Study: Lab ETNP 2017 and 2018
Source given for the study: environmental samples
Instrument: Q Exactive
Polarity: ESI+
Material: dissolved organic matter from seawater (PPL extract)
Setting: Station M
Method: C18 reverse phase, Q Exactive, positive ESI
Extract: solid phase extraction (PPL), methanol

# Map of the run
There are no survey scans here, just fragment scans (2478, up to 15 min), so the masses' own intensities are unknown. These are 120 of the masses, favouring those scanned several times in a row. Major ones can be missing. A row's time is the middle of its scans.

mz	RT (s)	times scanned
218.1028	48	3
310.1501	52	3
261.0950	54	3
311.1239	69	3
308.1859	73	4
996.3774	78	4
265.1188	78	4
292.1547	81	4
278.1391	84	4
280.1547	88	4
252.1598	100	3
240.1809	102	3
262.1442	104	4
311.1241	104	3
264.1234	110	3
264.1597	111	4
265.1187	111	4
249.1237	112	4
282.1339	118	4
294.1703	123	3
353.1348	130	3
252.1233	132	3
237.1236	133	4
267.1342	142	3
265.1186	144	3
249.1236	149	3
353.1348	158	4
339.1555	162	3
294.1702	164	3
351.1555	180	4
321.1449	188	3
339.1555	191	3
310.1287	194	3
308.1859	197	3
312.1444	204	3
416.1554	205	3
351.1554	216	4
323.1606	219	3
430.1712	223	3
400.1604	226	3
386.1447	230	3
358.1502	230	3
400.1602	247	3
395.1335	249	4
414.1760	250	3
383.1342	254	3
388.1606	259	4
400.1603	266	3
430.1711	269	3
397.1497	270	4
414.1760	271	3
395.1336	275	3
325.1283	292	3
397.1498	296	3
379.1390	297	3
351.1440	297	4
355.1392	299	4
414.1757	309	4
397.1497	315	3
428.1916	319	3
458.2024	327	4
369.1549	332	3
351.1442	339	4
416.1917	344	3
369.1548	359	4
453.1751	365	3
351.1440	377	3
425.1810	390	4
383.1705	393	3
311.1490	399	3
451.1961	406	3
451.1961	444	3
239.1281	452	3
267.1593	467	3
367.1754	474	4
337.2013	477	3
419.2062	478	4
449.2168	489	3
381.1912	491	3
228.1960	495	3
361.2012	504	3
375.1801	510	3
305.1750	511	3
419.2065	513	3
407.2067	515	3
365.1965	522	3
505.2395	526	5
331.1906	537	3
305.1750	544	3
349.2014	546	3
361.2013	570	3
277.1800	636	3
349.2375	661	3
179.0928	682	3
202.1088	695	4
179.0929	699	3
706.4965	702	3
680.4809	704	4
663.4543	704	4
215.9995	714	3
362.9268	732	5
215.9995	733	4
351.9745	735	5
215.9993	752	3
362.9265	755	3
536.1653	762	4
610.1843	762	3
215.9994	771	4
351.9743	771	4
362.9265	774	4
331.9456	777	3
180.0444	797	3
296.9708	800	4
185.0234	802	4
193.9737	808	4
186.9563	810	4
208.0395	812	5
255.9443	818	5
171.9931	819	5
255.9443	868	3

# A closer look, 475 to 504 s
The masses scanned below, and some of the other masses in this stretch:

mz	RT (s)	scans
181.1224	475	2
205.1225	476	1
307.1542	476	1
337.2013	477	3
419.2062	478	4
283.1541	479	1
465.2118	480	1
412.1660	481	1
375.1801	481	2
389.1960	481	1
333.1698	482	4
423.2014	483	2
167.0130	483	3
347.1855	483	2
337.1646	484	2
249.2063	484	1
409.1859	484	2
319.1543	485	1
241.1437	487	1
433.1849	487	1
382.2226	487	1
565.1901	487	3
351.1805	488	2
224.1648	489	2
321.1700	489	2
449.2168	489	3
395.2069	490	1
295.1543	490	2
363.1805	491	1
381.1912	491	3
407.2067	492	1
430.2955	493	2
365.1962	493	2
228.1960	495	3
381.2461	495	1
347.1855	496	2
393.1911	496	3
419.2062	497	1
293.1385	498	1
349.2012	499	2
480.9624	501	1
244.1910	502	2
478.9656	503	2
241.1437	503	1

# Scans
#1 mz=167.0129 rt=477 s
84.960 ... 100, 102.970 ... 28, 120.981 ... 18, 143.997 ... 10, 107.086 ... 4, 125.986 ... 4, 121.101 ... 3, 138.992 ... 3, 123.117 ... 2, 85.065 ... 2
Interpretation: Reads as inorganic or metal-containing ion.

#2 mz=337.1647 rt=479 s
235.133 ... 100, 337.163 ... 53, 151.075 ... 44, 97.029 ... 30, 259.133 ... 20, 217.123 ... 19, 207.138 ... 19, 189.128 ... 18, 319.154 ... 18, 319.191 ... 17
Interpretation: The ion is C18H25O6+.
Peak formulas, by exact mass: m/z 97.029 C5H5O2+; m/z 151.075 C9H11O2+ (C9H14O4 lost); m/z 189.128 C13H17O+ (C5H8O5 lost); m/z 207.138 C13H19O2+ (C5H6O4 lost); m/z 217.123 C14H17O2+ (C4H8O4 lost); m/z 235.133 C14H19O3+ (C4H6O3 lost); m/z 259.133 C16H19O3+ (C2H6O3 lost); m/z 319.154 C18H23O5+ (H2O lost); m/z 337.163 C18H25O6+ (precursor)

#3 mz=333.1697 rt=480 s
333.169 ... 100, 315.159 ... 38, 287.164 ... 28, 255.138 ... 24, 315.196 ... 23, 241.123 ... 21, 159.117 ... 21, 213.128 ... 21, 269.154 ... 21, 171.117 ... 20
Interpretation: The ion is C19H25O5+.
Peak formulas, by exact mass: m/z 159.117 C12H15+ (C7H10O5 lost); m/z 171.117 C13H15+ (C6H10O5 lost); m/z 213.128 C15H17O+ (C4H8O4 lost); m/z 241.123 C16H17O2+ (C3H8O3 lost); m/z 255.138 C17H19O2+ (C2H6O3 lost); m/z 269.154 C18H21O2+ (CH2O2 + H2O lost); m/z 287.164 C18H23O3+ (CH2O2 lost); m/z 315.159 C19H23O4+ (H2O lost); m/z 333.169 C19H25O5+ (precursor)

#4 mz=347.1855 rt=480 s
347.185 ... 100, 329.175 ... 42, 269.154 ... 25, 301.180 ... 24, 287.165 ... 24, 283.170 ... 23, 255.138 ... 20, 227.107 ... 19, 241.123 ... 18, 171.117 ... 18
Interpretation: The ion is C20H27O5+.
Peak formulas, by exact mass: m/z 171.117 C13H15+ (C7H12O5 lost); m/z 227.107 C15H15O2+ (C5H12O3 lost); m/z 241.123 C16H17O2+ (C4H10O3 lost); m/z 255.138 C17H19O2+ (C3H8O3 lost); m/z 269.154 C18H21O2+ (C2H6O3 lost); m/z 283.170 C19H23O2+ (CH2O2 + H2O lost); m/z 287.165 C18H23O3+ (C2H4O2 lost); m/z 301.180 C19H25O3+ (CH2O2 lost); m/z 329.175 C20H25O4+ (H2O lost); m/z 347.185 C20H27O5+ (precursor)

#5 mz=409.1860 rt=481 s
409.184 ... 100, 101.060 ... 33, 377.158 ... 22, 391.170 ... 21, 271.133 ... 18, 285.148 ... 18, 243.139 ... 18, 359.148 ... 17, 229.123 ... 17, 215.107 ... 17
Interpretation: Likely formula C21H28O8 ([M+H]+, ion C21H29O8+).
Peak formulas, by exact mass: m/z 101.060 C5H9O2+; m/z 215.107 C14H15O2+ (C7H14O6 lost); m/z 229.123 C15H17O2+ (C6H12O6 lost); m/z 243.139 C16H19O2+ (C5H10O6 lost); m/z 271.133 C17H19O3+ (C4H10O5 lost); m/z 285.148 C18H21O3+ (C3H8O5 lost); m/z 359.148 C20H23O6+; m/z 409.184 C21H29O8+ (precursor)

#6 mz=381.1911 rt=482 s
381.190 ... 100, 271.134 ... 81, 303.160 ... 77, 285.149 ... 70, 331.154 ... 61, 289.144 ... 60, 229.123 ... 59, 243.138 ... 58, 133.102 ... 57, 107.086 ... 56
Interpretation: Likely formula C20H28O7 ([M+H]+, ion C20H29O7+).
Peak formulas, by exact mass: m/z 107.086 C8H11+; m/z 133.102 C10H13+; m/z 229.123 C15H17O2+ (C5H12O5 lost); m/z 243.138 C16H19O2+ (C4H10O5 lost); m/z 271.134 C17H19O3+; m/z 285.149 C18H21O3+; m/z 289.144 C17H21O4+ (C3H8O3 lost); m/z 303.160 C18H23O4+ (C2H6O3 lost); m/z 331.154 C19H23O5+; m/z 381.190 C20H29O7+ (precursor)

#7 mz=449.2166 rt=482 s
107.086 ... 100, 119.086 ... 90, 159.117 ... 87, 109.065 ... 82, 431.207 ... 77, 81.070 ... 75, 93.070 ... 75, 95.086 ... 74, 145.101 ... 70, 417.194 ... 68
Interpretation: The ion is C24H33O8+.
Peak formulas, by exact mass: m/z 81.070 C6H9+; m/z 93.070 C7H9+; m/z 95.086 C7H11+; m/z 107.086 C8H11+; m/z 109.065 C7H9O+; m/z 119.086 C9H11+; m/z 159.117 C12H15+; m/z 431.207 C24H31O7+ (H2O lost)

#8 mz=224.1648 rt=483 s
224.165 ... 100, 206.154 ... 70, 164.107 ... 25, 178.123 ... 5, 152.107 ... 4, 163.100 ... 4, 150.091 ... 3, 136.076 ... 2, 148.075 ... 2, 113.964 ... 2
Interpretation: Likely formula C13H21NO2 ([M+H]+, ion C13H22NO2+).
Peak formulas, by exact mass: m/z 150.091 C9H12NO+ (C4H10O lost); m/z 152.107 C9H14NO+ (C4H8O lost); m/z 164.107 C10H14NO+ (C3H8O lost); m/z 178.123 C11H16NO+ (C2H6O lost); m/z 206.154 C13H20NO+ (H2O lost); m/z 224.165 C13H22NO2+ (precursor)

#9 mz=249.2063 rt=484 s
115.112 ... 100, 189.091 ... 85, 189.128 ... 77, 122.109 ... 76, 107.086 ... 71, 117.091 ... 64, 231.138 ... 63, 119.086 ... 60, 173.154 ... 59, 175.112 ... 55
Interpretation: Ion formula probably C13H29O4+. This scan alone may not settle the call.

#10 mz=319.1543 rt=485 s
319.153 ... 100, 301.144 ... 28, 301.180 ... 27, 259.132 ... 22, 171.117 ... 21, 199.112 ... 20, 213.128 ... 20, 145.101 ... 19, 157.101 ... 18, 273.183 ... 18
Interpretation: The ion is C18H23O5+.
Peak formulas, by exact mass: m/z 157.101 C12H13+ (C6H10O5 lost); m/z 171.117 C13H15+ (C5H8O5 lost); m/z 199.112 C14H15O+ (C4H8O4 lost); m/z 213.128 C15H17O+ (C3H6O4 lost); m/z 259.132 C16H19O3+ (C2H4O2 lost); m/z 301.144 C18H21O4+ (H2O lost); m/z 319.153 C18H23O5+ (precursor)

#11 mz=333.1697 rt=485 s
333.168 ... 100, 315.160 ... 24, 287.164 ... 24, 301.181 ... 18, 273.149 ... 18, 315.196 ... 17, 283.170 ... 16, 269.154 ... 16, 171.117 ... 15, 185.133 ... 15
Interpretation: The ion is C19H25O5+.
Peak formulas, by exact mass: m/z 171.117 C13H15+ (C6H10O5 lost); m/z 185.133 C14H17+ (C5H8O5 lost); m/z 269.154 C18H21O2+ (CH2O2 + H2O lost); m/z 273.149 C17H21O3+ (C2H4O2 lost); m/z 287.164 C18H23O3+ (CH2O2 lost); m/z 315.160 C19H23O4+ (H2O lost); m/z 333.168 C19H25O5+ (precursor)

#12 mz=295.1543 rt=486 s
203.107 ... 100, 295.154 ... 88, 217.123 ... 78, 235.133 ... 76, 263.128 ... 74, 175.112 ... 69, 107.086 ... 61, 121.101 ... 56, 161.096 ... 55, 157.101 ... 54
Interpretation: The ion is C16H23O5+.
Peak formulas, by exact mass: m/z 107.086 C8H11+ (C8H12O5 lost); m/z 121.101 C9H13+ (C7H10O5 lost); m/z 157.101 C12H13+ (C4H10O5 lost); m/z 161.096 C11H13O+ (C5H10O4 lost); m/z 175.112 C12H15O+ (C4H8O4 lost); m/z 203.107 C13H15O2+ (C3H8O3 lost); m/z 217.123 C14H17O2+ (C2H6O3 lost); m/z 235.133 C14H19O3+ (C2H4O2 lost); m/z 263.128 C15H19O4+ (CH4O lost); m/z 295.154 C16H23O5+ (precursor)

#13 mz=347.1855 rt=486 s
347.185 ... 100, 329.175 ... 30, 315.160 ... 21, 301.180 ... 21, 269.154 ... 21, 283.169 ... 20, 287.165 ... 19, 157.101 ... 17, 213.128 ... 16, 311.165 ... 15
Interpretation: The ion is C20H27O5+.
Peak formulas, by exact mass: m/z 157.101 C12H13+ (C8H14O5 lost); m/z 213.128 C15H17O+ (C5H10O4 lost); m/z 269.154 C18H21O2+ (C2H6O3 lost); m/z 283.169 C19H23O2+ (CH2O2 + H2O lost); m/z 287.165 C18H23O3+ (C2H4O2 lost); m/z 301.180 C19H25O3+ (CH2O2 lost); m/z 311.165 C20H23O3+ (2 H2O lost); m/z 315.160 C19H23O4+ (CH4O lost); m/z 329.175 C20H25O4+ (H2O lost); m/z 347.185 C20H27O5+ (precursor)

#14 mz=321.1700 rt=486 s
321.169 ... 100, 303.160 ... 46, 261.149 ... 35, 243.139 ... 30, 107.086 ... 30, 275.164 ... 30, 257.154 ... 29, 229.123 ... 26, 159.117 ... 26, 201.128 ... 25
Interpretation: Likely formula C18H24O5 ([M+H]+, ion C18H25O5+).
Peak formulas, by exact mass: m/z 107.086 C8H11+; m/z 159.117 C12H15+ (C6H10O5 lost); m/z 201.128 C14H17O+ (C4H8O4 lost); m/z 229.123 C15H17O2+ (C3H8O3 lost); m/z 243.139 C16H19O2+ (C2H6O3 lost); m/z 257.154 C17H21O2+ (CH2O2 + H2O lost); m/z 261.149 C16H21O3+ (C2H4O2 lost); m/z 275.164 C17H23O3+ (CH2O2 lost); m/z 303.160 C18H23O4+ (H2O lost); m/z 321.169 C18H25O5+ (precursor)

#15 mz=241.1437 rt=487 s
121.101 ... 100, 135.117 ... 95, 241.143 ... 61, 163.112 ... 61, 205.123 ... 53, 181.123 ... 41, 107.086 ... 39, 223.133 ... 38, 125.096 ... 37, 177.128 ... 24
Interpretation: Likely formula C13H20O4 ([M+H]+, ion C13H21O4+).
Peak formulas, by exact mass: m/z 107.086 C8H11+ (C5H10O4 lost); m/z 121.101 C9H13+ (C4H8O4 lost); m/z 125.096 C8H13O+ (C5H8O3 lost); m/z 135.117 C10H15+ (C3H6O4 lost); m/z 163.112 C11H15O+ (C2H6O3 lost); m/z 177.128 C12H17O+ (CH2O2 + H2O lost); m/z 181.123 C11H17O2+ (C2H4O2 lost); m/z 205.123 C13H17O2+ (2 H2O lost); m/z 223.133 C13H19O3+ (H2O lost); m/z 241.143 C13H21O4+ (precursor)

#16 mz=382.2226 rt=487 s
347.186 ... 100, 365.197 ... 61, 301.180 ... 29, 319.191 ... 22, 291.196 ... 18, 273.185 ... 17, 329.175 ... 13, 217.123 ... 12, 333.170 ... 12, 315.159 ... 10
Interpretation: Likely formula C20H28O6 ([M+NH4]+, ion C20H32NO6+).
Peak formulas, by exact mass: m/z 217.123 C14H17O2+ (C6H15NO4 lost); m/z 273.185 C18H25O2+ (C2H7NO4 lost); m/z 291.196 C18H27O3+ (C2H5NO3 lost); m/z 301.180 C19H25O3+; m/z 315.159 C19H23O4+; m/z 319.191 C19H27O4+ (CH5NO2 lost); m/z 329.175 C20H25O4+ (2 H2O + NH3 lost); m/z 333.170 C19H25O5+; m/z 347.186 C20H27O5+ (H2O + NH3 lost); m/z 365.197 C20H29O6+ (NH3 lost)

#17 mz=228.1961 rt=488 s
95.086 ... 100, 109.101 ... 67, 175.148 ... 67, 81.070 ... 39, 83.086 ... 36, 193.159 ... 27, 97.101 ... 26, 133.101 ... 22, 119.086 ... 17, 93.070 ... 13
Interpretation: The ion is C13H26NO2+. Class: Fatty Acyls.
Peak formulas, by exact mass: m/z 81.070 C6H9+ (C7H17NO2 lost); m/z 83.086 C6H11+ (C7H15NO2 lost); m/z 93.070 C7H9+; m/z 95.086 C7H11+ (C6H15NO2 lost); m/z 97.101 C7H13+ (C6H13NO2 lost); m/z 109.101 C8H13+ (C5H13NO2 lost); m/z 119.086 C9H11+; m/z 133.101 C10H13+; m/z 175.148 C13H19+ (2 H2O + NH3 lost); m/z 193.159 C13H21O+ (H2O + NH3 lost)

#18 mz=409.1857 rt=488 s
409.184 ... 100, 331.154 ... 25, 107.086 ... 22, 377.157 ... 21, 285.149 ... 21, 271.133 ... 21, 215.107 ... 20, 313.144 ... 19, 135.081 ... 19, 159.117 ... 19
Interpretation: Likely calcium adduct ion: CaC17H36NO5Cl+.

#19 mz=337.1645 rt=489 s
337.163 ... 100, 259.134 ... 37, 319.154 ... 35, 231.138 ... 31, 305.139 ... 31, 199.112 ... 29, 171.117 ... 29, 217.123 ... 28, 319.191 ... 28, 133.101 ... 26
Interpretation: The ion is C18H25O6+.
Peak formulas, by exact mass: m/z 133.101 C10H13+; m/z 171.117 C13H15+ (C5H10O6 lost); m/z 199.112 C14H15O+ (C4H10O5 lost); m/z 217.123 C14H17O2+ (C4H8O4 lost); m/z 231.138 C15H19O2+ (C3H6O4 lost); m/z 259.134 C16H19O3+ (C2H6O3 lost); m/z 305.139 C17H21O5+ (CH4O lost); m/z 319.154 C18H23O5+ (H2O lost); m/z 337.163 C18H25O6+ (precursor)

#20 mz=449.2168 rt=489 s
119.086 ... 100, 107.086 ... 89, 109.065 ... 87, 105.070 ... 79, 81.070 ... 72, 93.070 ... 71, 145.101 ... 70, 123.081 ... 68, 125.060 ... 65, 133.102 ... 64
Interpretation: Likely formula C24H32O8 ([M+H]+, ion C24H33O8+).
Peak formulas, by exact mass: m/z 81.070 C6H9+; m/z 93.070 C7H9+; m/z 105.070 C8H9+; m/z 107.086 C8H11+; m/z 109.065 C7H9O+; m/z 119.086 C9H11+; m/z 123.081 C8H11O+; m/z 125.060 C7H9O2+; m/z 133.102 C10H13+

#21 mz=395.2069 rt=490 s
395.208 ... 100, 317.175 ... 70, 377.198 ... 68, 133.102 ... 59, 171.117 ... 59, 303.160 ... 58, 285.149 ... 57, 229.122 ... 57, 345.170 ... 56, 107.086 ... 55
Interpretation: Likely formula C21H30O7 ([M+H]+, ion C21H31O7+).
Peak formulas, by exact mass: m/z 107.086 C8H11+; m/z 133.102 C10H13+; m/z 171.117 C13H15+; m/z 229.122 C15H17O2+ (C6H14O5 lost); m/z 285.149 C18H21O3+; m/z 303.160 C18H23O4+ (C3H8O3 lost); m/z 317.175 C19H25O4+ (C2H6O3 lost); m/z 345.170 C20H25O5+; m/z 395.208 C21H31O7+ (precursor)

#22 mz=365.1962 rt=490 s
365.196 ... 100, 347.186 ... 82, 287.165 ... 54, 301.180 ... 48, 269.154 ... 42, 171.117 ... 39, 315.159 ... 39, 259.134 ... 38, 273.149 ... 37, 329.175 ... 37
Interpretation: The ion is C20H29O6+.
Peak formulas, by exact mass: m/z 171.117 C13H15+ (C7H14O6 lost); m/z 259.134 C16H19O3+ (C4H10O3 lost); m/z 269.154 C18H21O2+; m/z 273.149 C17H21O3+ (C3H8O3 lost); m/z 287.165 C18H23O3+ (C2H6O3 lost); m/z 301.180 C19H25O3+ (CH2O2 + H2O lost); m/z 315.159 C19H23O4+; m/z 329.175 C20H25O4+ (2 H2O lost); m/z 347.186 C20H27O5+ (H2O lost); m/z 365.196 C20H29O6+ (precursor)

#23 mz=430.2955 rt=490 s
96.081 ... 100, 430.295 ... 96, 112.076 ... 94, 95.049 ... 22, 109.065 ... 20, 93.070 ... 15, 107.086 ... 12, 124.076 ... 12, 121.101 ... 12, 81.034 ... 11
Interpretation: The ion is C26H40NO4+.
Peak formulas, by exact mass: m/z 81.034 C5H5O+; m/z 93.070 C7H9+; m/z 95.049 C6H7O+; m/z 96.081 C6H10N+; m/z 107.086 C8H11+; m/z 109.065 C7H9O+; m/z 112.076 C6H10NO+; m/z 121.101 C9H13+; m/z 124.076 C7H10NO+; m/z 430.295 C26H40NO4+ (precursor)

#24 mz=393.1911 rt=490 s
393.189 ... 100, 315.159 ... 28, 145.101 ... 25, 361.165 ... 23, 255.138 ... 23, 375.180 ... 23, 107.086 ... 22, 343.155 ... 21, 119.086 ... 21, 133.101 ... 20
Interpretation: Likely formula C21H28O7 ([M+H]+, ion C21H29O7+).
Peak formulas, by exact mass: m/z 107.086 C8H11+; m/z 119.086 C9H11+; m/z 133.101 C10H13+; m/z 255.138 C17H19O2+ (C4H10O5 lost); m/z 315.159 C19H23O4+ (C2H6O3 lost); m/z 343.155 C20H23O5+; m/z 361.165 C20H25O6+ (CH4O lost); m/z 375.180 C21H27O6+ (H2O lost); m/z 393.189 C21H29O7+ (precursor)

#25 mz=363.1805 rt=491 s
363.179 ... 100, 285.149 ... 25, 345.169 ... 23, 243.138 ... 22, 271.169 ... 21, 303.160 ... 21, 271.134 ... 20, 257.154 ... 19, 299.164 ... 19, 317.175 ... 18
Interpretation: The ion is C20H27O6+.
Peak formulas, by exact mass: m/z 243.138 C16H19O2+ (C4H8O4 lost); m/z 257.154 C17H21O2+ (C3H6O4 lost); m/z 271.134 C17H19O3+ (C3H8O3 lost); m/z 271.169 C18H23O2+ (C2H4O4 lost); m/z 285.149 C18H21O3+ (C2H6O3 lost); m/z 299.164 C19H23O3+ (CH2O2 + H2O lost); m/z 303.160 C18H23O4+ (C2H4O2 lost); m/z 317.175 C19H25O4+ (CH2O2 lost); m/z 345.169 C20H25O5+ (H2O lost); m/z 363.179 C20H27O6+ (precursor)

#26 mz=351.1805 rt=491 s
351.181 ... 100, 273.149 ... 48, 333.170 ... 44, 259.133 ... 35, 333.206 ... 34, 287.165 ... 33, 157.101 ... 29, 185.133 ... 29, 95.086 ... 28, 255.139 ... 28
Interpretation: Likely formula C19H26O6 ([M+H]+, ion C19H27O6+).
Peak formulas, by exact mass: m/z 95.086 C7H11+; m/z 157.101 C12H13+ (C7H14O6 lost); m/z 185.133 C14H17+ (C5H10O6 lost); m/z 255.139 C17H19O2+; m/z 259.133 C16H19O3+ (C3H8O3 lost); m/z 273.149 C17H21O3+ (C2H6O3 lost); m/z 287.165 C18H23O3+ (CH2O2 + H2O lost); m/z 333.170 C19H25O5+ (H2O lost); m/z 351.181 C19H27O6+ (precursor)

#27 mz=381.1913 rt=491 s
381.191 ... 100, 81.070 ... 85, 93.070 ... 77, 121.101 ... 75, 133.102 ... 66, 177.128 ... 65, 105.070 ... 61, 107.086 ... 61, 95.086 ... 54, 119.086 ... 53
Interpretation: Likely formula C20H28O7 ([M+H]+, ion C20H29O7+).
Peak formulas, by exact mass: m/z 81.070 C6H9+; m/z 93.070 C7H9+; m/z 95.086 C7H11+; m/z 105.070 C8H9+; m/z 107.086 C8H11+; m/z 119.086 C9H11+; m/z 121.101 C9H13+; m/z 133.102 C10H13+; m/z 177.128 C12H17O+; m/z 381.191 C20H29O7+ (precursor)

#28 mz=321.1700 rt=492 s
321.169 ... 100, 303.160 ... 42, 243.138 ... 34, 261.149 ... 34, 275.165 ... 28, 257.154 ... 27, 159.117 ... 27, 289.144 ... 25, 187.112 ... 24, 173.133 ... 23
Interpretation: Likely formula C18H24O5 ([M+H]+, ion C18H25O5+).
Peak formulas, by exact mass: m/z 159.117 C12H15+ (C6H10O5 lost); m/z 173.133 C13H17+ (C5H8O5 lost); m/z 187.112 C13H15O+ (C5H10O4 lost); m/z 243.138 C16H19O2+ (C2H6O3 lost); m/z 257.154 C17H21O2+ (CH2O2 + H2O lost); m/z 261.149 C16H21O3+ (C2H4O2 lost); m/z 275.165 C17H23O3+ (CH2O2 lost); m/z 289.144 C17H21O4+ (CH4O lost); m/z 303.160 C18H23O4+ (H2O lost); m/z 321.169 C18H25O5+ (precursor)

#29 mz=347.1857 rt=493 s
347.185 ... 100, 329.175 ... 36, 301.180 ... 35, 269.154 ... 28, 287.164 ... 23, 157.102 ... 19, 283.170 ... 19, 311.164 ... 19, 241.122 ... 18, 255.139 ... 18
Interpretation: The ion is C20H27O5+.
Peak formulas, by exact mass: m/z 157.102 C12H13+ (C8H14O5 lost); m/z 241.122 C16H17O2+ (C4H10O3 lost); m/z 255.139 C17H19O2+ (C3H8O3 lost); m/z 269.154 C18H21O2+ (C2H6O3 lost); m/z 283.170 C19H23O2+ (CH2O2 + H2O lost); m/z 287.164 C18H23O3+ (C2H4O2 lost); m/z 301.180 C19H25O3+ (CH2O2 lost); m/z 311.164 C20H23O3+ (2 H2O lost); m/z 329.175 C20H25O4+ (H2O lost); m/z 347.185 C20H27O5+ (precursor)

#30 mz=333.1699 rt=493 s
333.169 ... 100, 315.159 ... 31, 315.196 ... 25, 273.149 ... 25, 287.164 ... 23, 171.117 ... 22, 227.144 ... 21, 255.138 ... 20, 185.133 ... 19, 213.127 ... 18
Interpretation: The ion is C19H25O5+.
Peak formulas, by exact mass: m/z 171.117 C13H15+ (C6H10O5 lost); m/z 185.133 C14H17+ (C5H8O5 lost); m/z 213.127 C15H17O+ (C4H8O4 lost); m/z 227.144 C16H19O+ (C3H6O4 lost); m/z 255.138 C17H19O2+ (C2H6O3 lost); m/z 273.149 C17H21O3+ (C2H4O2 lost); m/z 287.164 C18H23O3+ (CH2O2 lost); m/z 315.159 C19H23O4+ (H2O lost); m/z 333.169 C19H25O5+ (precursor)

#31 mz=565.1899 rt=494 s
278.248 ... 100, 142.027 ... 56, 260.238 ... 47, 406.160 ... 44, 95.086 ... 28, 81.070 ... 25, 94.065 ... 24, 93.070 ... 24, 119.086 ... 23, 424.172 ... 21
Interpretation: Neutral losses: C2H8NO4P to 424.172. Low-mass fragments fit 119.086 C9H11+, 95.086 C7H11+, 94.065 C6H8N+, 93.070 C7H9+, 81.070 C6H9+.

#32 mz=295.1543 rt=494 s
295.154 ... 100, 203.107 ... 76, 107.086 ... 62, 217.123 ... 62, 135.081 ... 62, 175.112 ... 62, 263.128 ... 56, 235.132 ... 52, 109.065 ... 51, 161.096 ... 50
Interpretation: Likely formula C16H22O5 ([M+H]+, ion C16H23O5+).
Peak formulas, by exact mass: m/z 107.086 C8H11+ (C8H12O5 lost); m/z 109.065 C7H9O+ (C9H14O4 lost); m/z 135.081 C9H11O+ (C7H12O4 lost); m/z 161.096 C11H13O+ (C5H10O4 lost); m/z 175.112 C12H15O+ (C4H8O4 lost); m/z 203.107 C13H15O2+ (C3H8O3 lost); m/z 217.123 C14H17O2+ (C2H6O3 lost); m/z 235.132 C14H19O3+ (C2H4O2 lost); m/z 263.128 C15H19O4+ (CH4O lost); m/z 295.154 C16H23O5+ (precursor)

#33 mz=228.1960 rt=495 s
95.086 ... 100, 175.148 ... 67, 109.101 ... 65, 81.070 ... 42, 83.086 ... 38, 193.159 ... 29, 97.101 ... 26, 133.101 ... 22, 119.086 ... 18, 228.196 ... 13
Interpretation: The ion is C13H26NO2+. Class: Fatty Acyls.
Peak formulas, by exact mass: m/z 81.070 C6H9+ (C7H17NO2 lost); m/z 83.086 C6H11+ (C7H15NO2 lost); m/z 95.086 C7H11+ (C6H15NO2 lost); m/z 97.101 C7H13+ (C6H13NO2 lost); m/z 109.101 C8H13+ (C5H13NO2 lost); m/z 119.086 C9H11+; m/z 133.101 C10H13+; m/z 175.148 C13H19+ (2 H2O + NH3 lost); m/z 193.159 C13H21O+ (H2O + NH3 lost); m/z 228.196 C13H26NO2+ (precursor)

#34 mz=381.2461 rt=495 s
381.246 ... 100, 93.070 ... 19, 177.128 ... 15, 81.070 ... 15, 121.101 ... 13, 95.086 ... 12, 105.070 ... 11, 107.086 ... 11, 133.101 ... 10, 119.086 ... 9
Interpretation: Tentative formulas, best first: C22H37O3S+, score 0.57. If C22H37O3S+: fragments: 177.128 C12H17O+, 133.101 C10H13+, 121.101 C9H13+, 119.086 C9H11+, 107.086 C8H11+, 105.070 C8H9+, 95.086 C7H11+, 93.070 C7H9+, 81.070 C6H9+.

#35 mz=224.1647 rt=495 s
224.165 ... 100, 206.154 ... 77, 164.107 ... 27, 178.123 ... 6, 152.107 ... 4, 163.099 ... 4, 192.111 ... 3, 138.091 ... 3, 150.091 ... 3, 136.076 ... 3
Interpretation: Likely formula C13H21NO2 ([M+H]+, ion C13H22NO2+).
Peak formulas, by exact mass: m/z 138.091 C8H12NO+ (C5H10O lost); m/z 150.091 C9H12NO+ (C4H10O lost); m/z 152.107 C9H14NO+ (C4H8O lost); m/z 164.107 C10H14NO+ (C3H8O lost); m/z 178.123 C11H16NO+ (C2H6O lost); m/z 206.154 C13H20NO+ (H2O lost); m/z 224.165 C13H22NO2+ (precursor)

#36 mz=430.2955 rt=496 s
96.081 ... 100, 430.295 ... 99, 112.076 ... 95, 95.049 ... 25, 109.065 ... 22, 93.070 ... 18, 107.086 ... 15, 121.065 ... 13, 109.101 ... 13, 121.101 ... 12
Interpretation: The ion is C26H40NO4+.
Peak formulas, by exact mass: m/z 93.070 C7H9+; m/z 95.049 C6H7O+; m/z 96.081 C6H10N+; m/z 107.086 C8H11+; m/z 109.065 C7H9O+; m/z 109.101 C8H13+; m/z 112.076 C6H10NO+; m/z 121.065 C8H9O+; m/z 121.101 C9H13+; m/z 430.295 C26H40NO4+ (precursor)

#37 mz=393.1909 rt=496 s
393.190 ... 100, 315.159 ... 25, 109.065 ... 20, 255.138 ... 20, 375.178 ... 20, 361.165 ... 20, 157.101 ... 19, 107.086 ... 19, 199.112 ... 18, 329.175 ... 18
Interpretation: Likely formula C21H28O7 ([M+H]+, ion C21H29O7+).
Peak formulas, by exact mass: m/z 107.086 C8H11+; m/z 109.065 C7H9O+; m/z 157.101 C12H13+; m/z 199.112 C14H15O+ (C7H14O6 lost); m/z 255.138 C17H19O2+ (C4H10O5 lost); m/z 315.159 C19H23O4+ (C2H6O3 lost); m/z 329.175 C20H25O4+ (CH2O2 + H2O lost); m/z 361.165 C20H25O6+ (CH4O lost); m/z 393.190 C21H29O7+ (precursor)

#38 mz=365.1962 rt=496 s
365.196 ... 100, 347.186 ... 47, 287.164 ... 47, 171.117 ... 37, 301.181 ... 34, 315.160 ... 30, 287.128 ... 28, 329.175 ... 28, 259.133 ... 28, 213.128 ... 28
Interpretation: Likely formula C20H28O6 ([M+H]+, ion C20H29O6+).
Peak formulas, by exact mass: m/z 171.117 C13H15+ (C7H14O6 lost); m/z 213.128 C15H17O+ (C5H12O5 lost); m/z 259.133 C16H19O3+ (C4H10O3 lost); m/z 287.128 C17H19O4+; m/z 287.164 C18H23O3+ (C2H6O3 lost); m/z 301.181 C19H25O3+ (CH2O2 + H2O lost); m/z 315.160 C19H23O4+; m/z 329.175 C20H25O4+ (2 H2O lost); m/z 347.186 C20H27O5+ (H2O lost); m/z 365.196 C20H29O6+ (precursor)

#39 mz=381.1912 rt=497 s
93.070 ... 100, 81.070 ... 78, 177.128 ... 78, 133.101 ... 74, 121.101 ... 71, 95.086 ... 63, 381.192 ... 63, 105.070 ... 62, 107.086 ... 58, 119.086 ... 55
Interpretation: Ion formula probably C20H29O7+.
Peak formulas, by exact mass: m/z 81.070 C6H9+; m/z 93.070 C7H9+; m/z 95.086 C7H11+; m/z 105.070 C8H9+; m/z 107.086 C8H11+; m/z 119.086 C9H11+; m/z 121.101 C9H13+; m/z 133.101 C10H13+; m/z 177.128 C12H17O+; m/z 381.192 C20H29O7+ (precursor)

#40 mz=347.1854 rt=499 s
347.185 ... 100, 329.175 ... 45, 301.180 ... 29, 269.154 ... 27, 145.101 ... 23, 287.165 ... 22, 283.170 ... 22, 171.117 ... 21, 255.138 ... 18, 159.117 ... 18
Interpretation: The ion is C20H27O5+.
Peak formulas, by exact mass: m/z 159.117 C12H15+ (C8H12O5 lost); m/z 171.117 C13H15+ (C7H12O5 lost); m/z 255.138 C17H19O2+ (C3H8O3 lost); m/z 269.154 C18H21O2+ (C2H6O3 lost); m/z 283.170 C19H23O2+ (CH2O2 + H2O lost); m/z 287.165 C18H23O3+ (C2H4O2 lost); m/z 301.180 C19H25O3+ (CH2O2 lost); m/z 329.175 C20H25O4+ (H2O lost); m/z 347.185 C20H27O5+ (precursor)

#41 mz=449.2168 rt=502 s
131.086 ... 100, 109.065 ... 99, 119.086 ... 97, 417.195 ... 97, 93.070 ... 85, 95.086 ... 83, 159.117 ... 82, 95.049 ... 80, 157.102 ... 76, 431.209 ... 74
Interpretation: Likely formula C24H32O8 ([M+H]+, ion C24H33O8+).
Peak formulas, by exact mass: m/z 93.070 C7H9+; m/z 95.049 C6H7O+; m/z 95.086 C7H11+; m/z 109.065 C7H9O+; m/z 119.086 C9H11+; m/z 131.086 C10H11+; m/z 157.102 C12H13+; m/z 159.117 C12H15+

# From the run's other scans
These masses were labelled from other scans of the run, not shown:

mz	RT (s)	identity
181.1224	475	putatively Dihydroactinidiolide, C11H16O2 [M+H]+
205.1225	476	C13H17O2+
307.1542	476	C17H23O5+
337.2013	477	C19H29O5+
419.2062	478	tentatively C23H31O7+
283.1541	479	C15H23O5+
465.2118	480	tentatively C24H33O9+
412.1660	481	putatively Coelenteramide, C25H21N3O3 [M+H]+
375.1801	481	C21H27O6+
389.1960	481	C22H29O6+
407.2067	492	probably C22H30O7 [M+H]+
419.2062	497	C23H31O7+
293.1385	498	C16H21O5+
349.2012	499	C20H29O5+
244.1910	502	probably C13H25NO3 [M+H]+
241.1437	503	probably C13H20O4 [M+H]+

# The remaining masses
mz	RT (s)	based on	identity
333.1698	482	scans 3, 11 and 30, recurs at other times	C19H25O5+ (perhaps background, or a peak's tail)
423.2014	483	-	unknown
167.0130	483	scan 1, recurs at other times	probably an inorganic or metal-containing ion (perhaps background, or a peak's tail)
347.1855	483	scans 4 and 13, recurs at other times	C20H27O5+ (perhaps background, or a peak's tail)
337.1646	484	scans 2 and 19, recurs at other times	C18H25O6+ (perhaps background, or a peak's tail)
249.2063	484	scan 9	tentatively C13H29O4+
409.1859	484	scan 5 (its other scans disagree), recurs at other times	probably C21H28O8 [M+H]+ (perhaps background, or a peak's tail)
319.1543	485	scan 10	C18H23O5+
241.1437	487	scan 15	probably C13H20O4 [M+H]+
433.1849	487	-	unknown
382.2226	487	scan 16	probably C20H28O6 [M+NH4]+
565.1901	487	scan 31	unknown
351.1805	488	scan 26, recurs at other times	probably C19H26O6 [M+H]+ (perhaps background, or a peak's tail)
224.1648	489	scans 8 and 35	probably C13H21NO2 [M+H]+
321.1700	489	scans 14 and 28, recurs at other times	probably C18H24O5 [M+H]+ (perhaps background, or a peak's tail)
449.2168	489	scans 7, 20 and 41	probably C24H32O8 [M+H]+
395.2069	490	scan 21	probably C21H30O7 [M+H]+
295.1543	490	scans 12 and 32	probably C16H22O5 [M+H]+
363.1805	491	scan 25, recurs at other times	C20H27O6+ (perhaps background, or a peak's tail)
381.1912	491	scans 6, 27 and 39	probably C20H28O7 [M+H]+
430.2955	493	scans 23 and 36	C26H40NO4+
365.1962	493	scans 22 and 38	probably C20H28O6 [M+H]+
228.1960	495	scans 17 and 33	C13H26NO2+
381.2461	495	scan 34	unknown
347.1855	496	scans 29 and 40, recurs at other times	C20H27O5+ (perhaps background, or a peak's tail)
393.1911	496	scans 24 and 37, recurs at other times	probably C21H28O7 [M+H]+ (perhaps background, or a peak's tail)
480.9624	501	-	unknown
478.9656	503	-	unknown